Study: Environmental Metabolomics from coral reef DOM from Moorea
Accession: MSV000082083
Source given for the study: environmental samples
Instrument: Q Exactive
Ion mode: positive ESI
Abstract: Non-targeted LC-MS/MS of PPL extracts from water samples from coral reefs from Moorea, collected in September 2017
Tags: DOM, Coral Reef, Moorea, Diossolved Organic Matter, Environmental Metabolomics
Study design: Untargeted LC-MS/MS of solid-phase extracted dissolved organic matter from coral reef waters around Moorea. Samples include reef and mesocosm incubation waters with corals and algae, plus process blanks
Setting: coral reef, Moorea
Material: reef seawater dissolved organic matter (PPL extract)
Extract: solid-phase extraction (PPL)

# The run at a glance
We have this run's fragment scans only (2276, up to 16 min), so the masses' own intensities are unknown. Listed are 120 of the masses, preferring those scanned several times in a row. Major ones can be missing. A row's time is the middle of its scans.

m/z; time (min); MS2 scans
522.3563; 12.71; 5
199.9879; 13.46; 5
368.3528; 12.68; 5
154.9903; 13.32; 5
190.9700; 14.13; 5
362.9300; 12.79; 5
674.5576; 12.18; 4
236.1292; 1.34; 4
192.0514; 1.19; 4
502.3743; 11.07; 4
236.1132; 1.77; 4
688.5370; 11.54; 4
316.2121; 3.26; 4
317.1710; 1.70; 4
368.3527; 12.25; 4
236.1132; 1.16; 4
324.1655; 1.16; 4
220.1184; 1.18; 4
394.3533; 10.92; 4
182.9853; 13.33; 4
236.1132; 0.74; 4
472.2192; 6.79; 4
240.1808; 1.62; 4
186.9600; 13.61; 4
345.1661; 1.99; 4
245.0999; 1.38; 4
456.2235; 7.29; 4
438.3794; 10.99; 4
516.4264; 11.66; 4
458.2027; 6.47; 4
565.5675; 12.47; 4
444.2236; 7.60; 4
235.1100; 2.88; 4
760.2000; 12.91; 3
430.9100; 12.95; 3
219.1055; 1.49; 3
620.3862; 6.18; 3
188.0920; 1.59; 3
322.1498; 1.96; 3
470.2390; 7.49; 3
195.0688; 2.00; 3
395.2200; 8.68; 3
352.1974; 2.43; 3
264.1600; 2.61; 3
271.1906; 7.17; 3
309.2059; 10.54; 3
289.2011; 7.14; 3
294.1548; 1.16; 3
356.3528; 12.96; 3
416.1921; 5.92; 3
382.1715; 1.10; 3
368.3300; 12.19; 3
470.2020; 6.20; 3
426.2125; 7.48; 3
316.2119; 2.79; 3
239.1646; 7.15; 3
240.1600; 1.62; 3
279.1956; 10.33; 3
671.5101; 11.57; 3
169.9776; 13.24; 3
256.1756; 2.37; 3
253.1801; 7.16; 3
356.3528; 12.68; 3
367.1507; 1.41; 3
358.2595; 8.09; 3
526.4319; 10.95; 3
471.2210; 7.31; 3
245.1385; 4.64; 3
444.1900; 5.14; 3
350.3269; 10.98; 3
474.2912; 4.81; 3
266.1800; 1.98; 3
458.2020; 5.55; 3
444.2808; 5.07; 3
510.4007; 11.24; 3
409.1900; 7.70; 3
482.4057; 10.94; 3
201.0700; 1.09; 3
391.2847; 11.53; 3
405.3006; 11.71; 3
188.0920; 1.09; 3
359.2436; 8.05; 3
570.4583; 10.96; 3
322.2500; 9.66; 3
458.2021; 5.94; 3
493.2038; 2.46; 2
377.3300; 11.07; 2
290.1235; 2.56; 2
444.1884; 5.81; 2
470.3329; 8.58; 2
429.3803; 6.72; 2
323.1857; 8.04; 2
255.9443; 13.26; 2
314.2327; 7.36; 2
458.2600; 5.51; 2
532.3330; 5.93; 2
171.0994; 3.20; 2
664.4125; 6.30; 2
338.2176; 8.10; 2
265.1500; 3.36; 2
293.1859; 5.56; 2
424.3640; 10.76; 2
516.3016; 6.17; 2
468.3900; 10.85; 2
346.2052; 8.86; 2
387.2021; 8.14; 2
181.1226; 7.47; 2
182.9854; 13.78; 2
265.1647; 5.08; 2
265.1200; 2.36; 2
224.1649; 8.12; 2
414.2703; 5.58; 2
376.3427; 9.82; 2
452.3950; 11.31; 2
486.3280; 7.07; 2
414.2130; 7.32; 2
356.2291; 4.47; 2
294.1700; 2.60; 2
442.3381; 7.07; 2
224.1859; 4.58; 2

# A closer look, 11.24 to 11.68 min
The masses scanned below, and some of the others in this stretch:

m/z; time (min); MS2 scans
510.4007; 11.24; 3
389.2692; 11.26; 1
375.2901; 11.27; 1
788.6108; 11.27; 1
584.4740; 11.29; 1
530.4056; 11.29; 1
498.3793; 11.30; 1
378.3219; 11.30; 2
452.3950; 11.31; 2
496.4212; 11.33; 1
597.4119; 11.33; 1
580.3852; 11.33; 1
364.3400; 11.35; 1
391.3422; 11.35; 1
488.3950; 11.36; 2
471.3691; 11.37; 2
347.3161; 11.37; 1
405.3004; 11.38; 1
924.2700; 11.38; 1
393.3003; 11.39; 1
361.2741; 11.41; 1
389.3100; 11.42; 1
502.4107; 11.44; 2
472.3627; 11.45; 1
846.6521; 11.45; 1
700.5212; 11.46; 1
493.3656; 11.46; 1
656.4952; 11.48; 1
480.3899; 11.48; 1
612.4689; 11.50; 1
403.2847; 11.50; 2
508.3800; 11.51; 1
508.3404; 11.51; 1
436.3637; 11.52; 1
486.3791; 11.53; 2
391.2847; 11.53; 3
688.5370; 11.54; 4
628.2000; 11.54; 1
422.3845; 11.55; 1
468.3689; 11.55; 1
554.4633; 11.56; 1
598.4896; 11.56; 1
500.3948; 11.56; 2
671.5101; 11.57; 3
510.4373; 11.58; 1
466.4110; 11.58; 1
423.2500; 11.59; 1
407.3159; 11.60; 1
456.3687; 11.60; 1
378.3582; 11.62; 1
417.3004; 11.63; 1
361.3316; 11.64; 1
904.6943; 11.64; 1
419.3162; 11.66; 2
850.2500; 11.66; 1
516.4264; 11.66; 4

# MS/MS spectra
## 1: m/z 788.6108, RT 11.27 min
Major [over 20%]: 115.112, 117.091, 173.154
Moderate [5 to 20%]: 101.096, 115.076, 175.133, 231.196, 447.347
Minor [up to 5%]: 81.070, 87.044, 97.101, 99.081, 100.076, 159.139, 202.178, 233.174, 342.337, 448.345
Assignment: C40H86NO13+; most likely C40H82O13 as [M+NH4]+. No structure assigned. Class: Organooxygen compounds.
Candidates for C40H82O13 [M+NH4]+, with the chance of each: CCCCOCC(C)OCC(C)OCC(C)OCC(C)OCC(C)OCC(C)OCC(C)OCC(C)OCC(C)OCC(C)OCC(C)OCC(C)O 0.49; CCCCOC(C)COC(C)COC(C)COC(C)COC(C)COC(C)COC(C)COC(C)COC(C)COC(C)COC(C)COC(C)CO 0.15; something else 0.36
Peak formulas, by exact mass: 101.096 C6H13O+; 115.076 C6H11O2+; 115.112 C7H15O+; 117.091 C6H13O2+; 173.154 C10H21O2+; 175.133 C9H19O3+; 231.196 C13H27O3+

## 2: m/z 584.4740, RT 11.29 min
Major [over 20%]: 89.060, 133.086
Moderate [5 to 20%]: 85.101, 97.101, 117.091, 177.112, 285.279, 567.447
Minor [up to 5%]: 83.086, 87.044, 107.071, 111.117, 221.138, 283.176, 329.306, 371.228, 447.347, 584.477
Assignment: [M+NH4]+ of C30H62O9; a weak lead is CCCCCCCCCCCCCCOCCOCCOCCOCCOCCOCCOCCOCCO or something close to it. Class: Organooxygen compounds.
Peak formulas, by exact mass: 83.086 C6H11+; 85.101 C6H13+; 87.044 C4H7O2+; 89.060 C4H9O2+; 97.101 C7H13+; 117.091 C6H13O2+; 133.086 C6H13O3+; 177.112 C8H17O4+; 285.279 C18H37O2+; 371.228 C16H35O9+; 567.447 C30H63O9+ loss of NH3; 584.477 precursor

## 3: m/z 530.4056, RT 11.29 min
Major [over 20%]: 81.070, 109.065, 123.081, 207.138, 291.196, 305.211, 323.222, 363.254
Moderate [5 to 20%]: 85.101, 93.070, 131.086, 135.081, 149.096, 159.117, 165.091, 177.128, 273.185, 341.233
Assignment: Tentative composition C29H56NO7+. This ion alone may not settle the call.
Peak formulas, by exact mass: 81.070 C6H9+; 85.101 C6H13+; 93.070 C7H9+; 109.065 C7H9O+; 123.081 C8H11O+; 131.086 C10H11+; 135.081 C9H11O+; 149.096 C10H13O+; 159.117 C12H15+; 165.091 C10H13O2+; 177.128 C12H17O+; 207.138 C13H19O2+; 273.185 C18H25O2+; 291.196 C18H27O3+; 341.233 C19H33O5+

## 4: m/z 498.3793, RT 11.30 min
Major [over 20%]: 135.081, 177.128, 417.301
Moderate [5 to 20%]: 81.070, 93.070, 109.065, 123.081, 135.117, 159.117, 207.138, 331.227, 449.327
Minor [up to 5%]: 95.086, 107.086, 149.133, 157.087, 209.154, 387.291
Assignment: C28H52NO6+; most likely C28H48O6 as [M+NH4]+. No structure assigned.
Peak formulas, by exact mass: 81.070 C6H9+; 93.070 C7H9+; 95.086 C7H11+; 109.065 C7H9O+; 123.081 C8H11O+; 135.081 C9H11O+; 135.117 C10H15+; 159.117 C12H15+; 177.128 C12H17O+; 207.138 C13H19O2+; 209.154 C13H21O2+; 417.301 C26H41O4+; 449.327 C27H45O5+

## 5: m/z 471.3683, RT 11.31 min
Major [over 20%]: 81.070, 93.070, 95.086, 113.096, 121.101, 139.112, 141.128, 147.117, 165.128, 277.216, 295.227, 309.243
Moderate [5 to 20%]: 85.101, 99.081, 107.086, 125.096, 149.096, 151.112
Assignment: Candidate ion formulas, none certain: C27H51O6+, score 0.84. Top candidate: [M+H]+ of C27H50O6. Assuming C27H51O6+: fragments: 309.243 C19H33O3+, 295.227 C18H31O3+, 165.128 C11H17O+, 151.112 C10H15O+, 149.096 C10H13O+, 147.117 C11H15+, 141.128 C9H17O+, 139.112 C9H15O+, 125.096 C8H13O+, 121.101 C9H13+, 113.096 C7H13O+, 107.086 C8H11+, 99.081 C6H11O+, 95.086 C7H11+, 93.070 C7H9+, 85.101 C6H13+, 81.070 C6H9+.

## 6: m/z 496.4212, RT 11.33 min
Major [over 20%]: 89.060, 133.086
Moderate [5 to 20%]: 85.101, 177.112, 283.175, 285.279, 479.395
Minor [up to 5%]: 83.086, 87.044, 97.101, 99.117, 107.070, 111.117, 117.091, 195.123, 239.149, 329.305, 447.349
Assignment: [M+NH4]+ of C26H54O7; a weak lead is 3,6,9,12,15,18-Hexaoxadotriacontan-1-ol, CCCCCCCCCCCCCCOCCOCCOCCOCCOCCOCCO or something close to it. Class: Organooxygen compounds.
Peak formulas, by exact mass: 85.101 C6H13+; 97.101 C7H13+; 283.175 C12H27O7+; 479.395 C26H55O7+ loss of NH3

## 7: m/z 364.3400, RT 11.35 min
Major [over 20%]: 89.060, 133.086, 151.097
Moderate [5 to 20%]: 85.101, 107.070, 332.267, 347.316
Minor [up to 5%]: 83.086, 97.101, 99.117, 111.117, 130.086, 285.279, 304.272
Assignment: Low-mass fragments fit 151.097 C6H15O4+, 133.086 C6H13O3+, 107.070 C4H11O3+, 89.060 C4H9O2+, 85.101 C6H13+. Often a marker: 133.086 (polyethylene glycol unit), 89.060 (polyethylene glycol unit); isomers are possible.

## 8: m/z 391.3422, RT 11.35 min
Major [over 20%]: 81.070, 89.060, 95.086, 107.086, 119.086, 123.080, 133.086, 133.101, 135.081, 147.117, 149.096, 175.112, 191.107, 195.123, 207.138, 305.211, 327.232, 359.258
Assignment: Tentative composition C22H47O5+. This scan alone may not settle the call.
Candidates for C22H46O5 [M+H]+, with the chance of each: 2-[2-[2-(2-tetradecoxyethoxy)ethoxy]ethoxy]ethanol, CCCCCCCCCCCCCCOCCOCCOCCOCCO 0.16; something else 0.84
Peak formulas, by exact mass: 81.070 C6H9+; 95.086 C7H11+; 107.086 C8H11+; 119.086 C9H11+; 123.080 C8H11O+; 133.101 C10H13+; 135.081 C9H11O+; 147.117 C11H15+; 149.096 C10H13O+; 195.123 C8H19O5+

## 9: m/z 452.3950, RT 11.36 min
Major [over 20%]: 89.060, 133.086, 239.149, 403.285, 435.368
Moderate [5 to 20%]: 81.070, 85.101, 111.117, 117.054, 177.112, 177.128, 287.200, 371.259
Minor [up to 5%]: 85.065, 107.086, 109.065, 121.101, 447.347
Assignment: C24H54NO6+; most likely C24H50O6 as [M+NH4]+. No structure assigned.
Candidates for C24H50O6 [M+NH4]+, with the chance of each: CCCCCCCCCCCCCCOCCOCCOCCOCCOCCO 0.37; something else 0.63
Peak formulas, by exact mass: 81.070 C6H9+; 85.065 C5H9O+; 85.101 C6H13+; 111.117 C8H15+; 117.054 C5H9O3+; 177.128 C12H17O+; 239.149 C10H23O6+; 435.368 C24H51O6+ loss of NH3

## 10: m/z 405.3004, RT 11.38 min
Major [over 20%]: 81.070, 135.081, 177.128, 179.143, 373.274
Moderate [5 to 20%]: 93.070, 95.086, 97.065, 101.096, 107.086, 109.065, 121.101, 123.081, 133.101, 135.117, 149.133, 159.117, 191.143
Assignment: Ion formula C25H41O4+; adduct and structure open.
Peak formulas, by exact mass: 81.070 C6H9+; 93.070 C7H9+; 95.086 C7H11+; 97.065 C6H9O+; 101.096 C6H13O+; 107.086 C8H11+; 109.065 C7H9O+; 121.101 C9H13+; 123.081 C8H11O+; 133.101 C10H13+; 135.081 C9H11O+; 135.117 C10H15+; 149.133 C11H17+; 159.117 C12H15+; 177.128 C12H17O+; 179.143 C12H19O+; 191.143 C13H19O+; 373.274 C24H37O3+ loss of CH4O

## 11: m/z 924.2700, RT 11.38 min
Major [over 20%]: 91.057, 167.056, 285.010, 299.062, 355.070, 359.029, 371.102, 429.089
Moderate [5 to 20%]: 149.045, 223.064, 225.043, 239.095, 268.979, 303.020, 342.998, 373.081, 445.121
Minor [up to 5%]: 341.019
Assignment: Reads as siloxane background ion.

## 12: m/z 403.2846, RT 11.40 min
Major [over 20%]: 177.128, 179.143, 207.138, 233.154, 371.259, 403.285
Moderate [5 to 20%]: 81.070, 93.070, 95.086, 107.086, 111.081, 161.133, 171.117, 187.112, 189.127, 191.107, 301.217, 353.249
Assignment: Ion formula C25H39O4+; adduct and structure open.
Peak formulas, by exact mass: 81.070 C6H9+; 93.070 C7H9+; 95.086 C7H11+; 107.086 C8H11+; 111.081 C7H11O+; 161.133 C12H17+; 171.117 C13H15+; 177.128 C12H17O+; 179.143 C12H19O+; 187.112 C13H15O+; 189.127 C13H17O+; 191.107 C12H15O2+; 207.138 C13H19O2+; 233.154 C15H21O2+; 301.217 C20H29O2+; 353.249 C24H33O2+; 371.259 C24H35O3+ loss of CH4O; 403.285 precursor

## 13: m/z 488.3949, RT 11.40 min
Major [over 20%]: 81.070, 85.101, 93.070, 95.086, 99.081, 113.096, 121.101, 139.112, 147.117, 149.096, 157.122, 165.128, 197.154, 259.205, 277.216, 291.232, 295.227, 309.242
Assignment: Tentative composition C27H54NO6+. This ion alone may not settle the call.
Peak formulas, by exact mass: 81.070 C6H9+; 85.101 C6H13+; 93.070 C7H9+; 95.086 C7H11+; 99.081 C6H11O+; 113.096 C7H13O+; 121.101 C9H13+; 139.112 C9H15O+; 147.117 C11H15+; 149.096 C10H13O+; 157.122 C9H17O2+; 165.128 C11H17O+; 197.154 C12H21O2+; 259.205 C18H27O+

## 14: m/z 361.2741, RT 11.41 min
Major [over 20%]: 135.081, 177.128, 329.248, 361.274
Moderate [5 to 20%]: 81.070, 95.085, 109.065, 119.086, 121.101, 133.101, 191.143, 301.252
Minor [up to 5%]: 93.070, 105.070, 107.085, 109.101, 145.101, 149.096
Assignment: Ion formula C23H37O3+; adduct and structure open. Class: Fatty Acyls.
Peak formulas, by exact mass: 81.070 C6H9+; 93.070 C7H9+; 95.085 C7H11+; 105.070 C8H9+; 107.085 C8H11+; 109.065 C7H9O+; 109.101 C8H13+; 119.086 C9H11+; 121.101 C9H13+; 133.101 C10H13+; 135.081 C9H11O+; 145.101 C11H13+; 149.096 C10H13O+; 177.128 C12H17O+; 191.143 C13H19O+; 301.252 C21H33O+ loss of C2H4O2; 329.248 C22H33O2+ loss of CH4O; 361.274 precursor

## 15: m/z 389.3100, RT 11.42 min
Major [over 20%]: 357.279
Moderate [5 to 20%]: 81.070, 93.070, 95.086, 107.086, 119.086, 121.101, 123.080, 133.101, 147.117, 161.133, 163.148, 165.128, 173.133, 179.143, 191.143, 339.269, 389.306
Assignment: Low-mass fragments fit 173.133 C13H17+, 165.128 C11H17O+, 163.148 C12H19+, 161.133 C12H17+, 147.117 C11H15+, 133.101 C10H13+, 123.080 C8H11O+, 121.101 C9H13+, 119.086 C9H11+, 107.086 C8H11+, 95.086 C7H11+, 93.070 C7H9+, 81.070 C6H9+.

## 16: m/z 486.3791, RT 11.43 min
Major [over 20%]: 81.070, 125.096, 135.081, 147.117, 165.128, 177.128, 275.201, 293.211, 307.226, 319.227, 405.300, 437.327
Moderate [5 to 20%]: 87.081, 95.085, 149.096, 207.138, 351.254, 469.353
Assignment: C27H52NO6+; most likely C27H48O6 as [M+NH4]+. No structure assigned. This scan alone may not settle the call.
Peak formulas, by exact mass: 81.070 C6H9+; 87.081 C5H11O+; 95.085 C7H11+; 125.096 C8H13O+; 135.081 C9H11O+; 147.117 C11H15+; 149.096 C10H13O+; 165.128 C11H17O+; 177.128 C12H17O+; 207.138 C13H19O2+; 405.300 C25H41O4+; 437.327 C26H45O5+; 469.353 C27H49O6+ loss of NH3

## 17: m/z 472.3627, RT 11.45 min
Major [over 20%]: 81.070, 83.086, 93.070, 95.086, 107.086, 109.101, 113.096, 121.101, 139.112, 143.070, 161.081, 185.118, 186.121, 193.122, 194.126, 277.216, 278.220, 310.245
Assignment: C26H50NO6+; most likely C26H46O6 as [M+NH4]+. No structure assigned. This scan alone may not settle the call.
Peak formulas, by exact mass: 81.070 C6H9+; 83.086 C6H11+; 93.070 C7H9+; 95.086 C7H11+; 107.086 C8H11+; 109.101 C8H13+; 113.096 C7H13O+; 121.101 C9H13+; 139.112 C9H15O+; 143.070 C7H11O3+; 161.081 C7H13O4+; 185.118 C10H17O3+; 193.122 C12H17O2+

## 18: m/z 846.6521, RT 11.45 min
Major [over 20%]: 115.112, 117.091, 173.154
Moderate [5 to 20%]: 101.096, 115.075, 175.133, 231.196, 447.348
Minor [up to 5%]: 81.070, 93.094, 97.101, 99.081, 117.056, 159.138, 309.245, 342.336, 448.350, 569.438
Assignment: C43H92NO14+; most likely C43H88O14 as [M+NH4]+. No structure assigned. Class: Organooxygen compounds.
Candidates for C43H88O14 [M+NH4]+, with the chance of each: CCCCOCC(C)OCC(C)OCC(C)OCC(C)OCC(C)OCC(C)OCC(C)OCC(C)OCC(C)OCC(C)OCC(C)OCC(C)OCC(C)O (in silico) 0.17; CCCCOC(C)COC(C)COC(C)COC(C)COC(C)COC(C)COC(C)COC(C)COC(C)COC(C)COC(C)COC(C)COC(C)CO 0.09; something else 0.74
Peak formulas, by exact mass: 101.096 C6H13O+; 115.075 C6H11O2+; 115.112 C7H15O+; 117.091 C6H13O2+; 173.154 C10H21O2+; 175.133 C9H19O3+; 231.196 C13H27O3+; 447.348 C28H47O4+

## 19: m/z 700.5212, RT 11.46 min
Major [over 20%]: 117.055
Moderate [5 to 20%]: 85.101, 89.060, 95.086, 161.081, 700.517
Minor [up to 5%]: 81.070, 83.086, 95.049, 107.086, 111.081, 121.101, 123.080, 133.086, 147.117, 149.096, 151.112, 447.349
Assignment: Candidate ion formulas, none certain: C35H74NO12+, score 0.33. Low-mass fragments fit 161.081 C7H13O4+, 117.055 C5H9O3+, 95.086 C7H11+, 89.060 C4H9O2+, 85.101 C6H13+. Often a marker: 89.060 (polyethylene glycol unit); isomers are possible.

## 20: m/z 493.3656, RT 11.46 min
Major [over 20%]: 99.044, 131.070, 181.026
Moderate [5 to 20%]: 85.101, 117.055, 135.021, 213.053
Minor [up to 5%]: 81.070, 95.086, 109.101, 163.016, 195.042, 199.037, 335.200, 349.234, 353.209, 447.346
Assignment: Candidate ion formulas, none certain: C26H54O6P+, score 0.78. Top candidate: [M+H]+ of C26H53O6P. Assuming C26H54O6P+: assigned product ions: 213.053 C6H14O6P+, 199.037 C5H12O6P+, 181.026 C5H10O5P+, 135.021 C4H8O3P+, 131.070 C6H11O3+, 117.055 C5H9O3+, 99.044 C5H7O2+, 85.101 C6H13+.

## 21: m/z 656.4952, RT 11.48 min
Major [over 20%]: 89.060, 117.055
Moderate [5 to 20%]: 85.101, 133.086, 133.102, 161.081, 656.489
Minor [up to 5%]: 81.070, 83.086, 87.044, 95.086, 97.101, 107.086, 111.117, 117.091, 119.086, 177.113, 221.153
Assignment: C33H70NO11+; most likely C33H66O11 as [M+NH4]+. No structure assigned. Class: Carboxylic acids and derivatives.
Candidates for C33H66O11 [M+NH4]+, with the chance of each: CCCCCCCCCCCCCCOCCOCCOCCOCCOCCOCCOCCOCCOCC(=O)OC (in silico) 0.15; something else 0.85
Peak formulas, by exact mass: 85.101 C6H13+; 89.060 C4H9O2+; 97.101 C7H13+; 111.117 C8H15+; 117.055 C5H9O3+; 133.086 C6H13O3+; 133.102 C10H13+; 161.081 C7H13O4+; 656.489 precursor

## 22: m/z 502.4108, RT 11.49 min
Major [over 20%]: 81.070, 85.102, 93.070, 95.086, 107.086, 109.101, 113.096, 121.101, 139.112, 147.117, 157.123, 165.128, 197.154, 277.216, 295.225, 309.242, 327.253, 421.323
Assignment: C28H56NO6+; most likely C28H52O6 as [M+NH4]+. No structure assigned. This scan alone may not settle the call.
Peak formulas, by exact mass: 81.070 C6H9+; 85.102 C6H13+; 93.070 C7H9+; 95.086 C7H11+; 107.086 C8H11+; 109.101 C8H13+; 113.096 C7H13O+; 121.101 C9H13+; 139.112 C9H15O+; 147.117 C11H15+; 157.123 C9H17O2+; 165.128 C11H17O+; 197.154 C12H21O2+; 327.253 C19H35O4+

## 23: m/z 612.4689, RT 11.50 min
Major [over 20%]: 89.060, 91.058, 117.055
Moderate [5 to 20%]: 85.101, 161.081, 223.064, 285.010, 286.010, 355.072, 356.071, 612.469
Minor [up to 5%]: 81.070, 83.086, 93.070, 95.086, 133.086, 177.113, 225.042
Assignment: C31H66NO10+; most likely C31H62O10 as [M+NH4]+. No structure assigned. Class: Carboxylic acids and derivatives. This scan alone may not settle the call.
Candidates for C31H62O10 [M+NH4]+, with the chance of each: CCCCCCCCCCCCCCOCCOCCOCCOCCOCCOCCOCCOCC(=O)OC (in silico) 0.18; something else 0.82
Peak formulas, by exact mass: 85.101 C6H13+; 89.060 C4H9O2+; 117.055 C5H9O3+; 133.086 C6H13O3+; 161.081 C7H13O4+; 612.469 precursor

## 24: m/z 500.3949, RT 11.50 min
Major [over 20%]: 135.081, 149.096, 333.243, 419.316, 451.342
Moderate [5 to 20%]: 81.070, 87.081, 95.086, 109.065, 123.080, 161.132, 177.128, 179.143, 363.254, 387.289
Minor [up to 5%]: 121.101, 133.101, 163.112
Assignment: C28H54NO6+; most likely C28H50O6 as [M+NH4]+. No structure assigned.
Peak formulas, by exact mass: 81.070 C6H9+; 87.081 C5H11O+; 95.086 C7H11+; 109.065 C7H9O+; 121.101 C9H13+; 123.080 C8H11O+; 133.101 C10H13+; 135.081 C9H11O+; 149.096 C10H13O+; 161.132 C12H17+; 163.112 C11H15O+; 177.128 C12H17O+; 179.143 C12H19O+; 387.289 C25H39O3+; 419.316 C26H43O4+; 451.342 C27H47O5+

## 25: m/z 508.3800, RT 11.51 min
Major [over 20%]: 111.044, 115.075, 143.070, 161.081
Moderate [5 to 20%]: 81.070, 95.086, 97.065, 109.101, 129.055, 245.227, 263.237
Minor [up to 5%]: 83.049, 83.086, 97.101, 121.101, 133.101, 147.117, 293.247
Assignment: Low-mass fragments fit 161.081 C7H13O4+, 143.070 C7H11O3+, 129.055 C6H9O3+, 115.075 C6H11O2+, 111.044 C6H7O2+, 109.101 C8H13+, 97.065 C6H9O+, 95.086 C7H11+, 81.070 C6H9+.

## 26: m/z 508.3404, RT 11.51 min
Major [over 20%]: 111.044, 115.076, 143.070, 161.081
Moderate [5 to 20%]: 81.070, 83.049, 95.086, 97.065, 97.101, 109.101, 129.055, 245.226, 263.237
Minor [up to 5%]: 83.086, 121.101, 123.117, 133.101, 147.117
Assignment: Tentative composition C27H51KNO5+. This ion alone may not settle the call.
Peak formulas, by exact mass: 81.070 C6H9+; 83.049 C5H7O+; 83.086 C6H11+; 95.086 C7H11+; 97.065 C6H9O+; 97.101 C7H13+; 109.101 C8H13+; 111.044 C6H7O2+; 115.076 C6H11O2+; 123.117 C9H15+; 129.055 C6H9O3+; 143.070 C7H11O3+; 161.081 C7H13O4+; 245.226 C18H29+; 263.237 C18H31O+

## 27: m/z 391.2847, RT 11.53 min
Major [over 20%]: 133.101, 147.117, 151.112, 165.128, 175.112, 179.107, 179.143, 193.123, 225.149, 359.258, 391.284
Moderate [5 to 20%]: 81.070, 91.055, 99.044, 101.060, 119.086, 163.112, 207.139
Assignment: Ion formula C24H39O4+; adduct and structure open.
Peak formulas, by exact mass: 81.070 C6H9+; 91.055 C7H7+; 99.044 C5H7O2+; 101.060 C5H9O2+; 119.086 C9H11+; 133.101 C10H13+; 147.117 C11H15+; 151.112 C10H15O+; 163.112 C11H15O+; 165.128 C11H17O+; 175.112 C12H15O+; 179.107 C11H15O2+; 179.143 C12H19O+; 193.123 C12H17O2+; 207.139 C13H19O2+; 225.149 C13H21O3+; 359.258 C23H35O3+ loss of CH4O; 391.284 precursor

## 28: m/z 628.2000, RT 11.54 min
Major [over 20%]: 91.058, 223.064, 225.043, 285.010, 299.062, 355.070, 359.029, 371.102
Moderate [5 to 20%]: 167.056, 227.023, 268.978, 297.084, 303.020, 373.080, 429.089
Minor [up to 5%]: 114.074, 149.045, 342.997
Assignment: Reads as siloxane background ion.

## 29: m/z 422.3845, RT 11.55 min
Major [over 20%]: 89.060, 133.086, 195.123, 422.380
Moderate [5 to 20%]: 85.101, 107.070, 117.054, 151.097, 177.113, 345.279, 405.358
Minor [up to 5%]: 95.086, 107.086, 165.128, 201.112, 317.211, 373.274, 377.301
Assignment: [M+NH4]+ of C23H48O5; a weak lead is 2-[2-[2-(2-pentadecoxyethoxy)ethoxy]ethoxy]ethanol, CCCCCCCCCCCCCCCOCCOCCOCCOCCO or something close to it. Class: Organooxygen compounds.
Peak formulas, by exact mass: 85.101 C6H13+; 107.070 C4H11O3+; 117.054 C5H9O3+; 151.097 C6H15O4+; 195.123 C8H19O5+; 405.358 C23H49O5+ loss of NH3; 422.380 precursor

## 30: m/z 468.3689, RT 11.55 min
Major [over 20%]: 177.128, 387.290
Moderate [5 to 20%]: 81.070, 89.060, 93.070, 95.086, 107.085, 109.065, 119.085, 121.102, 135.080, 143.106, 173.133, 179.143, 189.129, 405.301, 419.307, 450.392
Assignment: C27H50NO5+; most likely C27H46O5 as [M+NH4]+. No structure assigned.
Peak formulas, by exact mass: 81.070 C6H9+; 93.070 C7H9+; 95.086 C7H11+; 107.085 C8H11+; 109.065 C7H9O+; 119.085 C9H11+; 121.102 C9H13+; 135.080 C9H11O+; 143.106 C8H15O2+; 173.133 C13H17+; 177.128 C12H17O+; 179.143 C12H19O+; 387.290 C25H39O3+; 405.301 C25H41O4+

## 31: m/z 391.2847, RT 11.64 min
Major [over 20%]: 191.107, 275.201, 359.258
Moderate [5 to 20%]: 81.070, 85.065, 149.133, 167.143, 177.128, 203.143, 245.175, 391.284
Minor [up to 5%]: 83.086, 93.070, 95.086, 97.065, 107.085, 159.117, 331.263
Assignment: Tentative composition C24H39O4+.
Peak formulas, by exact mass: 81.070 C6H9+; 83.086 C6H11+; 85.065 C5H9O+; 93.070 C7H9+; 149.133 C11H17+; 159.117 C12H15+; 167.143 C11H19O+; 177.128 C12H17O+; 191.107 C12H15O2+; 203.143 C14H19O+; 245.175 C13H25O4+; 275.201 C18H27O2+; 331.263 C22H35O2+ loss of C2H4O2; 359.258 C23H35O3+ loss of CH4O; 391.284 precursor

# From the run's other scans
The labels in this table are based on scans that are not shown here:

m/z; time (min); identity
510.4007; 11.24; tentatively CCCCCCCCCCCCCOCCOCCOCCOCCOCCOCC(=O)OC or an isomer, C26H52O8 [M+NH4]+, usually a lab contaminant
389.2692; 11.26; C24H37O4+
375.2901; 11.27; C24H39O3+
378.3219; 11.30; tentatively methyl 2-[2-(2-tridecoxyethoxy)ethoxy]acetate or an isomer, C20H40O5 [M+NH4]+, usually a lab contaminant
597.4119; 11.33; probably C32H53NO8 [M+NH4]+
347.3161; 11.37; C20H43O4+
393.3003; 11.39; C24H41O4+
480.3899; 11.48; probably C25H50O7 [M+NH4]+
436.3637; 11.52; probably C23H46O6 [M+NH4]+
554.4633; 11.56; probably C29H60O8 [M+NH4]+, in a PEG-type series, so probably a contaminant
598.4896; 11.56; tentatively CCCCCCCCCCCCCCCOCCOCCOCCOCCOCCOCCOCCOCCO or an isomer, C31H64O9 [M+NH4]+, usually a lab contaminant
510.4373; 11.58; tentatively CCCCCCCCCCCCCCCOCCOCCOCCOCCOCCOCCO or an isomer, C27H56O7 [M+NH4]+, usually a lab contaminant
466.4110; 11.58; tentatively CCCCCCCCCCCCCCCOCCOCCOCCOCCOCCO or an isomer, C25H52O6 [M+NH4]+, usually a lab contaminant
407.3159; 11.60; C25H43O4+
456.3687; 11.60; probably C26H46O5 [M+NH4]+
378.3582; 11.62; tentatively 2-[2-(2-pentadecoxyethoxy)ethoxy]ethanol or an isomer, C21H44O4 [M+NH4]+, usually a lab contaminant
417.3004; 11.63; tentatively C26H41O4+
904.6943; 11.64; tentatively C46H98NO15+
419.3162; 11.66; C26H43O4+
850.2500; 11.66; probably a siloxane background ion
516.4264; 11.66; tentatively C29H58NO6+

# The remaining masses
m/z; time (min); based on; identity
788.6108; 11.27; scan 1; probably C40H82O13 [M+NH4]+
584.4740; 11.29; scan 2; tentatively CCCCCCCCCCCCCCOCCOCCOCCOCCOCCOCCOCCOCCO or an isomer, C30H62O9 [M+NH4]+, usually a lab contaminant
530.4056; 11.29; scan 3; tentatively C29H56NO7+
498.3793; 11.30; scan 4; probably C28H48O6 [M+NH4]+
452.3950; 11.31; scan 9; probably C24H50O6 [M+NH4]+
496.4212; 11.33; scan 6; tentatively 3,6,9,12,15,18-Hexaoxadotriacontan-1-ol or an isomer, C26H54O7 [M+NH4]+, usually a lab contaminant
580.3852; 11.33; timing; probably [M+H]+ of the molecule that gives 597.4119 (C32H53NO8)
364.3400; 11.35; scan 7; unknown
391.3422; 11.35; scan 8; tentatively C22H47O5+
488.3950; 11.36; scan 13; tentatively C27H54NO6+
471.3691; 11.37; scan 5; unknown
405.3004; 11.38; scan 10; C25H41O4+
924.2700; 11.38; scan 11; probably a siloxane background ion
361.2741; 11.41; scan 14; C23H37O3+
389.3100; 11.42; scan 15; unknown
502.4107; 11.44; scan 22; probably C28H52O6 [M+NH4]+
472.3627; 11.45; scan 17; probably C26H46O6 [M+NH4]+
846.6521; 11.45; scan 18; probably C43H88O14 [M+NH4]+
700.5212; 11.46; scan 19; unknown
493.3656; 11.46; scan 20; unknown
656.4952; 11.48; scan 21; probably C33H66O11 [M+NH4]+
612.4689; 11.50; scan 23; probably C31H62O10 [M+NH4]+
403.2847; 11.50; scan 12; C25H39O4+
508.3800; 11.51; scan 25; unknown
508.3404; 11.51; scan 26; tentatively C27H51KNO5+
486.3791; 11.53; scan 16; probably C27H48O6 [M+NH4]+
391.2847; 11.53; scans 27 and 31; C24H39O4+
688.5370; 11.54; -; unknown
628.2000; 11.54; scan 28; probably a siloxane background ion
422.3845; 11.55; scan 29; tentatively 2-[2-[2-(2-pentadecoxyethoxy)ethoxy]ethoxy]ethanol or an isomer, C23H48O5 [M+NH4]+, usually a lab contaminant
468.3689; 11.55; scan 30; probably C27H46O5 [M+NH4]+
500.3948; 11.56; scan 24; probably C28H50O6 [M+NH4]+
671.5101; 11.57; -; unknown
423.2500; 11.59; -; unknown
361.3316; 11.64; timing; probably [M+H]+ of the molecule that gives 378.3582 (tentatively 2-[2-(2-pentadecoxyethoxy)ethoxy]ethanol or an isomer), usually a lab contaminant

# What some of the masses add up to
- At 11.33 min, 2 masses probably come from one molecule, C32H53NO8: 597.4119 [M+NH4]+ and 580.3852 [M+H]+.
- At 11.62 min, 2 masses probably come from one molecule, tentatively 2-[2-(2-pentadecoxyethoxy)ethoxy]ethanol or an isomer (C21H44O4), usually a lab contaminant: 378.3582 [M+NH4]+ and 361.3316 [M+H]+.